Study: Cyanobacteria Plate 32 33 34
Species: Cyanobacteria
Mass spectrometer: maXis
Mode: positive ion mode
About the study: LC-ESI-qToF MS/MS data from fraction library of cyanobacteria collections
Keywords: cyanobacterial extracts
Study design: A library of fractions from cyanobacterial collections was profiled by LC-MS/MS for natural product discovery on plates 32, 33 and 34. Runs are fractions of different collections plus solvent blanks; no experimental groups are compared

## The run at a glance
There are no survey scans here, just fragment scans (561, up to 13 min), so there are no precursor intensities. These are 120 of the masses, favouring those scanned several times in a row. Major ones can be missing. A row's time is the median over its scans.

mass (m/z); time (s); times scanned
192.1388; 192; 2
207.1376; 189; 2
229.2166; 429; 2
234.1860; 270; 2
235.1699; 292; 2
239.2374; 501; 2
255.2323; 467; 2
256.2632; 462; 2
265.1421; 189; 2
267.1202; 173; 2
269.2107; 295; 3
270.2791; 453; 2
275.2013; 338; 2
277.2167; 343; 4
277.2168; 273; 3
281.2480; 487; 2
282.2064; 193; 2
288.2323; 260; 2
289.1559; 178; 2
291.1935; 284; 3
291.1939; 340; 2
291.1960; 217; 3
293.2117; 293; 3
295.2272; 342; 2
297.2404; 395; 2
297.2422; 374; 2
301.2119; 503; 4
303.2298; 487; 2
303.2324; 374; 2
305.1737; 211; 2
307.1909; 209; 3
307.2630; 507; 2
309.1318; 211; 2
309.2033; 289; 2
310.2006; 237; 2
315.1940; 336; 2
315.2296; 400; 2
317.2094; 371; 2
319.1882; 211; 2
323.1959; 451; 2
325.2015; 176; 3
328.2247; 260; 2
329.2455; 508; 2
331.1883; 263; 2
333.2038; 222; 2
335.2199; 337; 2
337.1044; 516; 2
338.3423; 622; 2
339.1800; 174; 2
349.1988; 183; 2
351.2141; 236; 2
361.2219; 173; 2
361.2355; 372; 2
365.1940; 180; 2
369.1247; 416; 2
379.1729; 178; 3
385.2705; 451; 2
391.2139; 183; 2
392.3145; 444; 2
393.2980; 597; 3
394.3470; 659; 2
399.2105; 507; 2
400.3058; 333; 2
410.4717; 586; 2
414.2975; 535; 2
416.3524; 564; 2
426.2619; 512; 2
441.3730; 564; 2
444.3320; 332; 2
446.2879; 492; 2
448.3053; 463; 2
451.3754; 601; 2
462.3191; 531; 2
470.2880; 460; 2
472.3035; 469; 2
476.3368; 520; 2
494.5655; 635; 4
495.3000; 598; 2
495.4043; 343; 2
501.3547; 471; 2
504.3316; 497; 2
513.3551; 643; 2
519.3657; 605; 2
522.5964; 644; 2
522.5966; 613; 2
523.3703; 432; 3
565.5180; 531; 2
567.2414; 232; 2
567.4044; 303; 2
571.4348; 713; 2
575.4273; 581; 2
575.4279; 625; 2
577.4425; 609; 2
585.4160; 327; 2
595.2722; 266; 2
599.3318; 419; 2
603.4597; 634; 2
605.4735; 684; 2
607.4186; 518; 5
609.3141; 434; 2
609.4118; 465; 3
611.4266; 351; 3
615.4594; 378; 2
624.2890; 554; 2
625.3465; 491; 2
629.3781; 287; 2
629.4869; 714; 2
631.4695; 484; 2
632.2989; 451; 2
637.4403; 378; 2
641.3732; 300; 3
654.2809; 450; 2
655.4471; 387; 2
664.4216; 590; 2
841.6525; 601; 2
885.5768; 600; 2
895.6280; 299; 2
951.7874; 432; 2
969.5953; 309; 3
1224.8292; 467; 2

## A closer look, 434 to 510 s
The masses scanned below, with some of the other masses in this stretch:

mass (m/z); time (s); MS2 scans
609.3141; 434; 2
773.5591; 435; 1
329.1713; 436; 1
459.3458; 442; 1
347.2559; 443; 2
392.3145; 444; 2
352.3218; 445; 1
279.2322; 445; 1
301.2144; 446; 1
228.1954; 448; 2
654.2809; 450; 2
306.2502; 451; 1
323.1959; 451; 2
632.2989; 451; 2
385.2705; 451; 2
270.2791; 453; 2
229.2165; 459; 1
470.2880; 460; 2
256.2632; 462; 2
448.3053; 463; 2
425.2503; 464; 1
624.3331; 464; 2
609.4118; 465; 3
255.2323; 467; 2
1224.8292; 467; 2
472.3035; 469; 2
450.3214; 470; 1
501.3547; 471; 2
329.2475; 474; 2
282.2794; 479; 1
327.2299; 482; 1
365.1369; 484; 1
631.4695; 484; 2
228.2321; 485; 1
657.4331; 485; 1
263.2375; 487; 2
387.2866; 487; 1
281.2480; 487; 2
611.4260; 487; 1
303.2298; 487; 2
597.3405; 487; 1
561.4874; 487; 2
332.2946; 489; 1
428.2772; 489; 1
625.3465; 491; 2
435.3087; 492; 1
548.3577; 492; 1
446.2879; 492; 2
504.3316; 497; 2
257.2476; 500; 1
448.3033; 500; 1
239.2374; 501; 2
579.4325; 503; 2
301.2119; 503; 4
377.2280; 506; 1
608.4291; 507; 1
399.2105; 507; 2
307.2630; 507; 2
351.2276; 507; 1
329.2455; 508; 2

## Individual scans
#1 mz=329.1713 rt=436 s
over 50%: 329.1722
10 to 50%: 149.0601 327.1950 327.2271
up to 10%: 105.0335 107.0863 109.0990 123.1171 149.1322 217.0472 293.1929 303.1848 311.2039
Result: Composition C18H26NaO4+; not identified further. A better scan would help confirm this. Estimated probability 0.90.
Annotated peaks:
- m/z 329.1722 C18H26NaO4+ precursor
- m/z 217.0472 C10H10NaO4+
- m/z 149.1322 C11H17+
- m/z 149.0601 C9H9O2+
- m/z 123.1171 C9H15+
- m/z 107.0863 C8H11+
- m/z 105.0335 C7H5O+

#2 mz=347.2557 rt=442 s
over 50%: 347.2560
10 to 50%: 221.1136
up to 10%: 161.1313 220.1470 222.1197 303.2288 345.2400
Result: Ranked ion formulas (unconfirmed): C17H35N2O5+, score 0.14; C20H36NaO3+, score 0.09.

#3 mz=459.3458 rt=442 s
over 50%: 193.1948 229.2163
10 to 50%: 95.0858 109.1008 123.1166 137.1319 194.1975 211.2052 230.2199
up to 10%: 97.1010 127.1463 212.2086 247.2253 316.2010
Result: Ranked ion formulas (unconfirmed): C29H47O4+, score 0.51. Assuming C29H47O4+: assigned ions: 247.2253 C14H31O3+, 229.2163 C14H29O2+, 211.2052 C14H27O+, 193.1948 C14H25+, 137.1319 C10H17+, 123.1166 C9H15+, 109.1008 C8H13+, 97.1010 C7H13+, 95.0858 C7H11+.

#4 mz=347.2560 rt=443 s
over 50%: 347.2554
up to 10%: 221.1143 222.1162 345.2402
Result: Tentative composition C20H36NaO3+.

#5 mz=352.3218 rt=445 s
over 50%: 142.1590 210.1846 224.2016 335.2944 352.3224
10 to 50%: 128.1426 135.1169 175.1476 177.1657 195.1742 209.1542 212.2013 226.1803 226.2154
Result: C22H42NO2+; most likely C22H41NO2 as [M+H]+. No structure assigned. Estimated probability 0.75.
Annotated peaks:
- m/z 352.3224 C22H42NO2+ precursor
- m/z 335.2944 C22H39O2+ (NH3 lost)
- m/z 226.2154 C14H28NO+
- m/z 226.1803 C13H24NO2+
- m/z 224.2016 C14H26NO+
- m/z 212.2013 C13H26NO+
- m/z 210.1846 C13H24NO+
- m/z 209.1542 C13H21O2+
- m/z 195.1742 C13H23O+
- m/z 175.1476 C13H19+
- m/z 142.1590 C9H20N+
- m/z 135.1169 C10H15+
- m/z 128.1426 C8H18N+

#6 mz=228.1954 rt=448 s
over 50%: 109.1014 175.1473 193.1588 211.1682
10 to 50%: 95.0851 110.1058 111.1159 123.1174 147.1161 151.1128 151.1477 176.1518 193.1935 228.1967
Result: Composition C13H26NO2+; not identified further. Estimated probability 1.00. Likely class: Fatty Acyls.
Annotated peaks:
- m/z 228.1967 C13H26NO2+ precursor
- m/z 211.1682 C13H23O2+ (NH3 lost)
- m/z 193.1588 C13H21O+ (H2O + NH3 lost)
- m/z 175.1473 C13H19+ (2 H2O + NH3 lost)
- m/z 151.1477 C11H19+ (C2H7NO2 lost)
- m/z 147.1161 C11H15+
- m/z 123.1174 C9H15+
- m/z 111.1159 C8H15+
- m/z 109.1014 C8H13+
- m/z 95.0851 C7H11+

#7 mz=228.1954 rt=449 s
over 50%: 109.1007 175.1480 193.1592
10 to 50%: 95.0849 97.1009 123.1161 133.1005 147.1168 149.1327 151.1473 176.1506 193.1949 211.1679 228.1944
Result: Composition C13H26NO2+; not identified further. Estimated probability 1.00. Likely class: Fatty Acyls.
Annotated peaks:
- m/z 228.1944 C13H26NO2+ precursor
- m/z 211.1679 C13H23O2+ (NH3 lost)
- m/z 193.1592 C13H21O+ (H2O + NH3 lost)
- m/z 175.1480 C13H19+ (2 H2O + NH3 lost)
- m/z 151.1473 C11H19+ (C2H7NO2 lost)
- m/z 149.1327 C11H17+
- m/z 147.1168 C11H15+
- m/z 133.1005 C10H13+
- m/z 123.1161 C9H15+
- m/z 109.1007 C8H13+
- m/z 97.1009 C7H13+
- m/z 95.0849 C7H11+

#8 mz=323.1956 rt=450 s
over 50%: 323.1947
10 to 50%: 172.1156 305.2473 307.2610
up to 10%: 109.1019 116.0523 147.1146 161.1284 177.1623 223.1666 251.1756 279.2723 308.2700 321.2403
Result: Small ions: 109.1019 C8H13+.

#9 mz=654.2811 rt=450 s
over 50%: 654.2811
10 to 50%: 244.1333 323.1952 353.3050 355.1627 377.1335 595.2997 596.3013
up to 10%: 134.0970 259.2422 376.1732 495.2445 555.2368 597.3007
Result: Small ions: 134.0970 C9H12N+.

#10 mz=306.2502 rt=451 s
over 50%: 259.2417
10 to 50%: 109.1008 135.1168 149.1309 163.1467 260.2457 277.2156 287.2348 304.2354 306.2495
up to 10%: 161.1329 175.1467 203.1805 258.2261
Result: Small ions: 109.1008 C8H13+.

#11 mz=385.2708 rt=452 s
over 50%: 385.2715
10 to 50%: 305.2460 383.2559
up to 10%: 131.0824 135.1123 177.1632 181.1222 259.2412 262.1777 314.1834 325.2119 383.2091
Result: Small ions: 135.1123 C5H15N2O2+. Ranked ion formulas (unconfirmed): C20H37N2O5+, score 0.46; C23H38NaO3+, score 0.23.

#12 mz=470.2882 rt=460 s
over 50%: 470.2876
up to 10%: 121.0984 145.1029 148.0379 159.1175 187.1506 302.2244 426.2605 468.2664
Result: Composition C26H41NNaO5+; not identified further. This ion alone may not settle the call. Estimated probability 0.95.
Annotated peaks:
- m/z 470.2876 C26H41NNaO5+ precursor
- m/z 426.2605 C24H37NNaO4+ (C2H4O lost)
- m/z 302.2244 C20H30O2+•
- m/z 159.1175 C12H15+
- m/z 148.0379 C6H7NNaO2+

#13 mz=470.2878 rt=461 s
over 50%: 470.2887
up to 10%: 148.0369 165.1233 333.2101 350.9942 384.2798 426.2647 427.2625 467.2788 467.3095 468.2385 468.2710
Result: Composition C26H41NNaO5+; not identified further. This ion alone may not settle the call.

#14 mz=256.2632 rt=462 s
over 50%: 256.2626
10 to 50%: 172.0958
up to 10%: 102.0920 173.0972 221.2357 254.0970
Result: Tentative composition C16H34NO+.

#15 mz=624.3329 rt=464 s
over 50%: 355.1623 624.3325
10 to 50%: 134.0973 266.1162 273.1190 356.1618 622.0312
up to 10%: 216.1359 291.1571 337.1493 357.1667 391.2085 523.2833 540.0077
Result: Small ions: 134.0973 C9H12N+.

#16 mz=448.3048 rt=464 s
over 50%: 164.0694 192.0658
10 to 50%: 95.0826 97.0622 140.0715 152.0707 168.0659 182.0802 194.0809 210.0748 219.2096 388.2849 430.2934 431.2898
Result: Composition C26H42NO5+; not identified further. Estimated probability 0.98.
Annotated peaks:
- m/z 430.2934 C26H40NO4+ (H2O lost)
- m/z 388.2849 C24H38NO3+ (C2H4O2 lost)
- m/z 219.2096 C16H27+
- m/z 210.0748 C10H12NO4+
- m/z 194.0809 C10H12NO3+
- m/z 192.0658 C10H10NO3+
- m/z 182.0802 C9H12NO3+
- m/z 168.0659 C8H10NO3+
- m/z 164.0694 C9H10NO2+
- m/z 152.0707 C8H10NO2+
- m/z 140.0715 C7H10NO2+

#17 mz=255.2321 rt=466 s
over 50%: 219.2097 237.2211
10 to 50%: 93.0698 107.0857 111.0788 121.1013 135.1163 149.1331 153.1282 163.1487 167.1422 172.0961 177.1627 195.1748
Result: Composition C16H31O2+; not identified further. Estimated probability 1.00.
Annotated peaks:
- m/z 237.2211 C16H29O+ (H2O lost)
- m/z 219.2097 C16H27+ (2 H2O lost)
- m/z 195.1748 C13H23O+ (C3H8O lost)
- m/z 177.1627 C13H21+
- m/z 167.1422 C11H19O+ (C5H12O lost)
- m/z 153.1282 C10H17O+
- m/z 135.1163 C10H15+
- m/z 121.1013 C9H13+
- m/z 107.0857 C8H11+
- m/z 93.0698 C7H9+

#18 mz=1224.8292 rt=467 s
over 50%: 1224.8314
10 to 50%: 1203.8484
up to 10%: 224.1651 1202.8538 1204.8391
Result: Tentative composition C62H111N11NaO12+.

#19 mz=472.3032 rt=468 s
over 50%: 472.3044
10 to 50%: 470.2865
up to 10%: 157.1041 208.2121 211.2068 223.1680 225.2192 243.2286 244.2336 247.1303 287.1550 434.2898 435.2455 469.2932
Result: Tentative composition C26H43NNaO5+. This ion alone may not settle the call.

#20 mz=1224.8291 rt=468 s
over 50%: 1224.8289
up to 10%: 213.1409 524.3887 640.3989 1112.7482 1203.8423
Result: C62H111N11NaO12+; most likely C62H111N11O12 as [M+Na]+. No structure assigned.

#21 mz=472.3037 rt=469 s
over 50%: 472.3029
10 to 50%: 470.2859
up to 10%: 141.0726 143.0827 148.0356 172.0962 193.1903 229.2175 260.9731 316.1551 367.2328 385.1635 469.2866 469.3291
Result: Tentative composition C26H43NNaO5+. This ion alone may not settle the call.

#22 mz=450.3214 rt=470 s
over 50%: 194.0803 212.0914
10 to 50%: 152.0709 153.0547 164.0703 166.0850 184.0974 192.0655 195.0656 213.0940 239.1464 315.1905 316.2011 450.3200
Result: Tentative composition C26H44NO5+. Estimated probability 0.82.
Annotated peaks:
- m/z 450.3200 C26H44NO5+ precursor
- m/z 316.2011 C20H28O3+•
- m/z 212.0914 C10H14NO4+
- m/z 195.0656 C10H11O4+
- m/z 194.0803 C10H12NO3+
- m/z 192.0655 C10H10NO3+
- m/z 184.0974 C9H14NO3+
- m/z 166.0850 C9H12NO2+
- m/z 164.0703 C9H10NO2+
- m/z 153.0547 C8H9O3+
- m/z 152.0709 C8H10NO2+

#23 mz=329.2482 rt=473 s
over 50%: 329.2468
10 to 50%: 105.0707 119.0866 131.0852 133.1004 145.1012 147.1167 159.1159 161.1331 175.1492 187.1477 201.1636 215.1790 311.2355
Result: [M+H]+ of C22H32O2. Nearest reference: FA 22:6; the fit is partial. Belongs to fatty acid.
Annotated peaks:
- m/z 329.2468 C22H33O2+ precursor
- m/z 311.2355 C22H31O+ (H2O lost)
- m/z 215.1790 C16H23+
- m/z 201.1636 C15H21+
- m/z 187.1477 C14H19+
- m/z 175.1492 C13H19+
- m/z 161.1331 C12H17+
- m/z 159.1159 C12H15+
- m/z 147.1167 C11H15+
- m/z 145.1012 C11H13+
- m/z 133.1004 C10H13+
- m/z 131.0852 C10H11+
- m/z 119.0866 C9H11+
- m/z 105.0707 C8H9+

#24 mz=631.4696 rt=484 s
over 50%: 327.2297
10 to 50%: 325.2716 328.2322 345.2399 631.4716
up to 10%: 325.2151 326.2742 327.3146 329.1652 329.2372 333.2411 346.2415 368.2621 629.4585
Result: Tentative composition C40H64NaO4+. Estimated probability 0.72.

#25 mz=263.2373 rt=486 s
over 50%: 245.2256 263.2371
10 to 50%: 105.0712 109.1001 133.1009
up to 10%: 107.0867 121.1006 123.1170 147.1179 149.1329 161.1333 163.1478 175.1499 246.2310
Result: Composition C18H31O+; not identified further. Estimated probability 1.00. Likely class: Fatty Acyls. Possibly formed in the source.
Annotated peaks:
- m/z 263.2371 C18H31O+ precursor
- m/z 245.2256 C18H29+ (H2O lost)
- m/z 163.1478 C12H19+
- m/z 161.1333 C12H17+
- m/z 149.1329 C11H17+
- m/z 133.1009 C10H13+
- m/z 123.1170 C9H15+
- m/z 121.1006 C9H13+
- m/z 109.1001 C8H13+

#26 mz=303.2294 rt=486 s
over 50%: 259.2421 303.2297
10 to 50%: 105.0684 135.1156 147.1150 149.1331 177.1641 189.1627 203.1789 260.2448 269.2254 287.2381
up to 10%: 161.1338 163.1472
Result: Tentative composition C18H32NaO2+. A better scan would help confirm this.

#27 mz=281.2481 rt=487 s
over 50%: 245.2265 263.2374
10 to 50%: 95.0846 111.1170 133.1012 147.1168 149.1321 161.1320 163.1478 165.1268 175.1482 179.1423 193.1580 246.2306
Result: Composition C18H33O2+; not identified further. Estimated probability 1.00.
Annotated peaks:
- m/z 263.2374 C18H31O+ (H2O lost)
- m/z 245.2265 C18H29+ (2 H2O lost)
- m/z 193.1580 C13H21O+ (C5H12O lost)
- m/z 179.1423 C12H19O+
- m/z 165.1268 C11H17O+
- m/z 163.1478 C12H19+
- m/z 149.1321 C11H17+
- m/z 147.1168 C11H15+
- m/z 133.1012 C10H13+
- m/z 111.1170 C8H15+
- m/z 95.0846 C7H11+

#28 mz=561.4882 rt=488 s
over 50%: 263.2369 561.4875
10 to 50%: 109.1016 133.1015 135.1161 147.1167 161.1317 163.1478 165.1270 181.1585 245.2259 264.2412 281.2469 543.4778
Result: Composition C36H65O4+; not identified further. Estimated probability 1.00. Likely class: Fatty Acyls.
Annotated peaks:
- m/z 561.4875 C36H65O4+ precursor
- m/z 543.4778 C36H63O3+ (H2O lost)
- m/z 281.2469 C18H33O2+
- m/z 263.2369 C18H31O+
- m/z 245.2259 C18H29+
- m/z 181.1585 C12H21O+
- m/z 165.1270 C11H17O+
- m/z 163.1478 C12H19+
- m/z 161.1317 C12H17+
- m/z 147.1167 C11H15+
- m/z 135.1161 C10H15+
- m/z 133.1015 C10H13+
- m/z 109.1016 C8H13+

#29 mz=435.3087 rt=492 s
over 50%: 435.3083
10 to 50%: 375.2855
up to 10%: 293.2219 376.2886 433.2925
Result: C24H44NaO5+; most likely C24H44O5 as [M+Na]+. No structure assigned.

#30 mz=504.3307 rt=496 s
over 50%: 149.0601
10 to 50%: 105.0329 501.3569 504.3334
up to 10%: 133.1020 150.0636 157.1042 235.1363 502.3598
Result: Composition C29H46NO6+; not identified further. A better scan would help confirm this. Estimated probability 0.92.
Annotated peaks:
- m/z 504.3334 C29H46NO6+ precursor
- m/z 149.0601 C9H9O2+
- m/z 133.1020 C10H13+
- m/z 105.0329 C7H5O+

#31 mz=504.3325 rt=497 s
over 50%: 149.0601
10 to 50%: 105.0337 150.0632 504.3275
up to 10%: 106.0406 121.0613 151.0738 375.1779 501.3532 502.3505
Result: Composition C29H46NO6+; not identified further. A better scan would help confirm this. Estimated probability 0.95.
Annotated peaks:
- m/z 504.3275 C29H46NO6+ precursor
- m/z 149.0601 C9H9O2+
- m/z 105.0337 C7H5O+

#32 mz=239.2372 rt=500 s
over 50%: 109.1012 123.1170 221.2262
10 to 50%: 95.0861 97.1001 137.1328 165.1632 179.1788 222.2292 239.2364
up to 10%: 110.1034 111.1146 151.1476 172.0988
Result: C16H31O+; most likely C16H30O as [M+H]+. No structure assigned. Estimated probability 0.84.
Annotated peaks:
- m/z 239.2364 C16H31O+ precursor
- m/z 221.2262 C16H29+ (H2O lost)
- m/z 179.1788 C13H23+ (C3H8O lost)
- m/z 165.1632 C12H21+ (C4H10O lost)
- m/z 151.1476 C11H19+ (C5H12O lost)
- m/z 137.1328 C10H17+
- m/z 123.1170 C9H15+
- m/z 109.1012 C8H13+
- m/z 97.1001 C7H13+
- m/z 95.0861 C7H11+

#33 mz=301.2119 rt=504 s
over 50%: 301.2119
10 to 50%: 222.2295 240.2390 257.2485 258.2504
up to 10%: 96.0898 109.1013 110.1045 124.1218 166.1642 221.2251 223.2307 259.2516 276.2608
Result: Small ions: 109.1013 C8H13+.

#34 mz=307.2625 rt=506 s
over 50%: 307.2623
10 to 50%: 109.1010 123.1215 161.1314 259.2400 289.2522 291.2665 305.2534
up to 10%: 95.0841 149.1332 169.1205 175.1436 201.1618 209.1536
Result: Composition C20H35O2+; not identified further.

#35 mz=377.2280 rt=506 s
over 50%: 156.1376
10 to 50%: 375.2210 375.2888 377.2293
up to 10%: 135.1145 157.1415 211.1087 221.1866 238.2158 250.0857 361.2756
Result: Ranked ion formulas (unconfirmed): C17H33N2O7+, score 0.10.

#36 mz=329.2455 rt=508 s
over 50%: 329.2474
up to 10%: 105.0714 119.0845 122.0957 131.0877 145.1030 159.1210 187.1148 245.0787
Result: C20H34NaO2+; most likely C20H34O2 as [M+Na]+. No structure assigned.

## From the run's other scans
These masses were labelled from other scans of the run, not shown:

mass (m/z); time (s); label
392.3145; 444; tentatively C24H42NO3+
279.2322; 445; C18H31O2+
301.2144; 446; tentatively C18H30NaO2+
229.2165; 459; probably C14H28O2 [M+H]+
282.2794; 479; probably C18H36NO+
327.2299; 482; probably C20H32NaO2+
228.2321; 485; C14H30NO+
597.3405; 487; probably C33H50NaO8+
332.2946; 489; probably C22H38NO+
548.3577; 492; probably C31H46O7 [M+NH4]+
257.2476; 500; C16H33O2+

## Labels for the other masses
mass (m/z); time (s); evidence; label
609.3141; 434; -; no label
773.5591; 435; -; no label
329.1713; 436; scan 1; probably C18H26NaO4+
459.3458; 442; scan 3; no label
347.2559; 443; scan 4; tentatively C20H36NaO3+
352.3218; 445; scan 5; probably C22H41NO2 [M+H]+
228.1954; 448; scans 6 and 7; C13H26NO2+
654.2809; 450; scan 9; no label
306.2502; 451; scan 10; no label
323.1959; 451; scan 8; no label
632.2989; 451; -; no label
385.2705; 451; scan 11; no label
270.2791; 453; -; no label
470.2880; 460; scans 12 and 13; probably C26H41NNaO5+
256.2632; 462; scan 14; tentatively C16H34NO+
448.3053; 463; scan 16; C26H42NO5+
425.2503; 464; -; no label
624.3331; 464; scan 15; no label
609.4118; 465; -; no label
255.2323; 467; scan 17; C16H31O2+
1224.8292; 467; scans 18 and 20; probably C62H111N11O12 [M+Na]+
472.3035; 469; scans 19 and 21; tentatively C26H43NNaO5+
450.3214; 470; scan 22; tentatively C26H44NO5+
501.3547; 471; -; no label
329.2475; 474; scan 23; tentatively FA 22:6 or an isomer, C22H32O2 [M+H]+
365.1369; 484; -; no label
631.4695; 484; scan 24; tentatively C40H64NaO4+
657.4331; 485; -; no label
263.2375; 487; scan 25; C18H31O+
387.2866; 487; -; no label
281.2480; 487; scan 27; C18H33O2+
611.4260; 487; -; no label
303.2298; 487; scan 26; tentatively C18H32NaO2+
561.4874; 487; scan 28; C36H65O4+
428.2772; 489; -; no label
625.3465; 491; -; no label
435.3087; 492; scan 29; probably C24H44O5 [M+Na]+
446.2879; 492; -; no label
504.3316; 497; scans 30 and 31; probably C29H46NO6+
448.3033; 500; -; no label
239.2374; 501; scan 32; probably C16H30O [M+H]+
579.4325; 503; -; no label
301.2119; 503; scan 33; no label
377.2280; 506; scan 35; no label
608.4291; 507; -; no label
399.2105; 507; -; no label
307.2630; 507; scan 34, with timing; probably [M+H]+ of the molecule that gives 329.2455 (C20H34O2)
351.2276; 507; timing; probably [M+2Na-H]+ of the molecule that gives 329.2455 (C20H34O2)
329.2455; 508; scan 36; probably C20H34O2 [M+Na]+

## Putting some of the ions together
- At 508 s, 3 masses probably come from one molecule, C20H34O2: 329.2455 [M+Na]+, 307.2630 [M+H]+ and 351.2276 [M+2Na-H]+.